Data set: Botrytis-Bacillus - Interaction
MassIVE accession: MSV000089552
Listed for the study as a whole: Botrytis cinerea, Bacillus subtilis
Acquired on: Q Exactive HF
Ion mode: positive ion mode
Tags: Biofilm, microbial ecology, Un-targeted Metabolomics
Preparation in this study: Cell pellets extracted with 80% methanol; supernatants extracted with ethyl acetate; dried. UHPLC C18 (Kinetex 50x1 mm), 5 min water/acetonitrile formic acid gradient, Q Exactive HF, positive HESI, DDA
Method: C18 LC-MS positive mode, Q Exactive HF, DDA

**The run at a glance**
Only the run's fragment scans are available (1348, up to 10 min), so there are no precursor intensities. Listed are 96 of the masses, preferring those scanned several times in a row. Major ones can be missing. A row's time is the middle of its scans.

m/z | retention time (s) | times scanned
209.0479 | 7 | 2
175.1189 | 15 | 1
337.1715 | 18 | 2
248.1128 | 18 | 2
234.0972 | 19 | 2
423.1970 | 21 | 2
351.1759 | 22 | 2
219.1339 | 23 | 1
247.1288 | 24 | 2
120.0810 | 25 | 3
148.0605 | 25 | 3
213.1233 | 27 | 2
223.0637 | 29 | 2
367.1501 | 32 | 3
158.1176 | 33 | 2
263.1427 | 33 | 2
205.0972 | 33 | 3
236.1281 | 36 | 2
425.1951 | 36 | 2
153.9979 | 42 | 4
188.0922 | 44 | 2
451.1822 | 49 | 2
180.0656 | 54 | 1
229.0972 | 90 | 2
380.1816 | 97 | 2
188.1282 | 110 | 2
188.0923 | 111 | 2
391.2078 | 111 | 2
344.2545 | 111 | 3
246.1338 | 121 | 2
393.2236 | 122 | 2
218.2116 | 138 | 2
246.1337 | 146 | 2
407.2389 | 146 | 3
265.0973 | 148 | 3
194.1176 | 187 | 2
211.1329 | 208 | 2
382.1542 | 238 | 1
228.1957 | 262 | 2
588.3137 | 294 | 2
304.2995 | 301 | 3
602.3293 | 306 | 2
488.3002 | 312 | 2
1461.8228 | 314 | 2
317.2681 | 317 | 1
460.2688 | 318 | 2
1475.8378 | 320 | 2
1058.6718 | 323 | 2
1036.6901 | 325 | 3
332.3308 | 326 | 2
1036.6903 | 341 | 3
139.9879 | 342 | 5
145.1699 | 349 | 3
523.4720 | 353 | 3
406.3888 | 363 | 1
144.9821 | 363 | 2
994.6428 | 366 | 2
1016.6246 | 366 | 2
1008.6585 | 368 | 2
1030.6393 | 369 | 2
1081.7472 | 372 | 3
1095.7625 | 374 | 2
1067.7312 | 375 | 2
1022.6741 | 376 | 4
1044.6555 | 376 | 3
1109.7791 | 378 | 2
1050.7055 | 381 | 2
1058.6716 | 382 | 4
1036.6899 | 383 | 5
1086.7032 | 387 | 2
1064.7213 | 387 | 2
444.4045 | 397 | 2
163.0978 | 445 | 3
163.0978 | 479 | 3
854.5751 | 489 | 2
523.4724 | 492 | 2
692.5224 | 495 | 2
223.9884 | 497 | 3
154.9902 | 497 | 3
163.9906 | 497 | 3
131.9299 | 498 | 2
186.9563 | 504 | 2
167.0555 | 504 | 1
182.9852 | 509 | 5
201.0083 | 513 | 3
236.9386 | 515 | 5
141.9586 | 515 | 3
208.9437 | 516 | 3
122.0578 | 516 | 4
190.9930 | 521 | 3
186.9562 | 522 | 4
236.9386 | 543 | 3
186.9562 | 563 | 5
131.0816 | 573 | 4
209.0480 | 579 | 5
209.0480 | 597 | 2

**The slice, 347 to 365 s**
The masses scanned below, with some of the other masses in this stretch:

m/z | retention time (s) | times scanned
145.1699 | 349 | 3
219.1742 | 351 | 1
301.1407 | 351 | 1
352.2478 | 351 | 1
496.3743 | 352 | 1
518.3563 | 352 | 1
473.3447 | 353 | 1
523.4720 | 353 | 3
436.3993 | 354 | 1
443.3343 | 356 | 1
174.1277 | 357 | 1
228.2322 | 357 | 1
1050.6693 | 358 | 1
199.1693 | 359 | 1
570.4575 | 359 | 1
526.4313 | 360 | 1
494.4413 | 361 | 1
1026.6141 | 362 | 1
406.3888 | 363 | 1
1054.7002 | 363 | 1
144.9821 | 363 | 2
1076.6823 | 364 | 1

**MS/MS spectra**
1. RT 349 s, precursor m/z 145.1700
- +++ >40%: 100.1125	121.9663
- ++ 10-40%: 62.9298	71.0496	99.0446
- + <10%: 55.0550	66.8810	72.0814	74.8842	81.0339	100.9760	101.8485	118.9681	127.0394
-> Mass differences fit C2H7N to 100.1125. Best ion formula, uncertain: C8H21N2+. Much of the strong signal is not assigned to this ion.

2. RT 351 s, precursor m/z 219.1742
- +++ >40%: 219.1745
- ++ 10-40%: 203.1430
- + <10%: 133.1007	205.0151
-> C15H23O+; most likely C15H22O as [M+H]+. No structure assigned.

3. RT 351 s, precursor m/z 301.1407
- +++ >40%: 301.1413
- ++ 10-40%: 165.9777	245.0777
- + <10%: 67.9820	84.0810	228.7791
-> Mass differences fit C4H8 to 245.0777. Low-mass fragments fit 84.0810 C5H10N+. Often a marker: 84.0810 (lysine or pipecolate immonium); isomers are possible. Formula: undetermined. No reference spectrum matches.

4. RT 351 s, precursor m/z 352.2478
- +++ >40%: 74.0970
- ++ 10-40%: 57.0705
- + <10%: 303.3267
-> Best ion formula, uncertain: C20H34NO4+.

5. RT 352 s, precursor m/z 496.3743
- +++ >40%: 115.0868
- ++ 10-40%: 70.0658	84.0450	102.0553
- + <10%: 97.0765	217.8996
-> Best ion formula, uncertain: C27H50N3O5+.

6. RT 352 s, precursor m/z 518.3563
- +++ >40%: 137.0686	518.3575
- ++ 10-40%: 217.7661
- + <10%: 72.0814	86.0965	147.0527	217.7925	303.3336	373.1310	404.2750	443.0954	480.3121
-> C27H49N3NaO5+; most likely C27H49N3O5 as [M+Na]+. No structure assigned. A better scan would help confirm this.

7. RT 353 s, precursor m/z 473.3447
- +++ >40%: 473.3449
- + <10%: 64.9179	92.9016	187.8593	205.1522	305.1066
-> The ion is C24H50NaO7+. Another ion of the same compound would help confirm this.

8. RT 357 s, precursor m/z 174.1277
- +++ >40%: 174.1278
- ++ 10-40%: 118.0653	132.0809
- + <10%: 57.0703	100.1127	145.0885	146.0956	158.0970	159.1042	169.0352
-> Mass differences fit C2H4 to 146.0956, C3H6 to 132.0809, C4H8 to 118.0653. Tentatively 2,2,4-Trimethyl-1,2-dihydroquinoline, CC1=CC(C)(C)Nc2ccccc21 (C12H15N, [M+H]+).
Chance of each structure for C12H15N [M+H]+:
- 2,2,4-Trimethyl-1,2-dihydroquinoline, CC1=CC(C)(C)Nc2ccccc21 0.64
- none of these 0.36

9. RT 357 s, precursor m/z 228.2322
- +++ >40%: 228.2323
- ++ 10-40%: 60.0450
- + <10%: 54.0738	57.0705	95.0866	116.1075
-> C14H30NO+; most likely C14H29NO as [M+H]+. No structure assigned.
Chance of each structure for C14H29NO [M+H]+:
- Tetradecanamide, CCCCCCCCCCCCCC(N)=O 0.33
- N-dodecylacetamide, CCCCCCCCCCCCNC(C)=O 0.03
- none of these 0.64

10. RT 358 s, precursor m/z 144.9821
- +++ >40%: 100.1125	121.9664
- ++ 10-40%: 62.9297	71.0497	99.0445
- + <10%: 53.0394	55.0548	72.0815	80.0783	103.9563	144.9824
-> Reads as inorganic or metal-containing ion. A better scan would help confirm this.

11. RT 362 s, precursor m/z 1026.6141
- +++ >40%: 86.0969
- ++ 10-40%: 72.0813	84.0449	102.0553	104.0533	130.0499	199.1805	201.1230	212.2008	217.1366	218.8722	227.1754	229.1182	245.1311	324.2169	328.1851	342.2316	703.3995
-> C50H88N7O13S+; most likely C50H87N7O13S as [M+H]+. No structure assigned.

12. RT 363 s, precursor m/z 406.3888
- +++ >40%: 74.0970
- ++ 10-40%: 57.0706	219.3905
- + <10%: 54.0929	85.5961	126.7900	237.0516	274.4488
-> Best ion formula, uncertain: C23H52NO4+. A better scan would help confirm this.

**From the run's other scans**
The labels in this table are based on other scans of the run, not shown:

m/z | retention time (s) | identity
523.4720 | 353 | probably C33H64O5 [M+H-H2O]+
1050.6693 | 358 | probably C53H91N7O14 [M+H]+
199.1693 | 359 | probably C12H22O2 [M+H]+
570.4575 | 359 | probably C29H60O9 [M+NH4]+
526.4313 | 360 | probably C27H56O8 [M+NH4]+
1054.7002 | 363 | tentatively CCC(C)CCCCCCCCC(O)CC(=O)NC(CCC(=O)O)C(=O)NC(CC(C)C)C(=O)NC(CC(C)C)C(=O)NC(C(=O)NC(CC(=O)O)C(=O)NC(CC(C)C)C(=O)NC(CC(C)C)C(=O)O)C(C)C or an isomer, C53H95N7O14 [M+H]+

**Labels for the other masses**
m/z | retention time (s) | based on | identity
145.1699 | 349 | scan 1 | tentatively C8H21N2+ (the spectrum may be mixed)
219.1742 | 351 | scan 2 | probably C15H22O [M+H]+
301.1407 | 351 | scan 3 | unknown
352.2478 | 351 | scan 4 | tentatively C20H34NO4+
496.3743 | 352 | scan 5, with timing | probably [M+H]+ of the molecule that gives 518.3563 (C27H49N3O5)
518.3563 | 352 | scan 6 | probably C27H49N3O5 [M+Na]+
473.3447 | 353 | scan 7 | probably C24H50NaO7+
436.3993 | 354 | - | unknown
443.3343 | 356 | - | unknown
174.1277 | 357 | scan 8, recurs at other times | tentatively 2,2,4-Trimethyl-1,2-dihydroquinoline, C12H15N [M+H]+, usually a lab contaminant (perhaps background, or a peak's tail)
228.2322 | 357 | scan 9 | probably C14H29NO [M+H]+
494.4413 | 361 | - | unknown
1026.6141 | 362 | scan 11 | probably C50H87N7O13S [M+H]+
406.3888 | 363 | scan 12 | tentatively C23H52NO4+
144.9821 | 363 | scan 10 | probably an inorganic or metal-containing ion
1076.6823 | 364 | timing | probably [M+Na]+ of the molecule that gives 1054.7002 (C53H95N7O14)

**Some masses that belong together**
- At 352 s, 2 masses probably come from one molecule, C27H49N3O5: 518.3563 [M+Na]+ and 496.3743 [M+H]+.
- At 363 s, 2 masses probably come from one molecule, tentatively CCC(C)CCCCCCCCC(O)CC(=O)NC(CCC(=O)O)C(=O)NC(CC(C)C)C(=O)NC(CC(C)C)C(=O)NC(C(=O)NC(CC(=O)O)C(=O)NC(CC(C)C)C(=O)NC(CC(C)C)C(=O)O)C(C)C or an isomer (C53H95N7O14): 1054.7002 [M+H]+ and 1076.6823 [M+Na]+.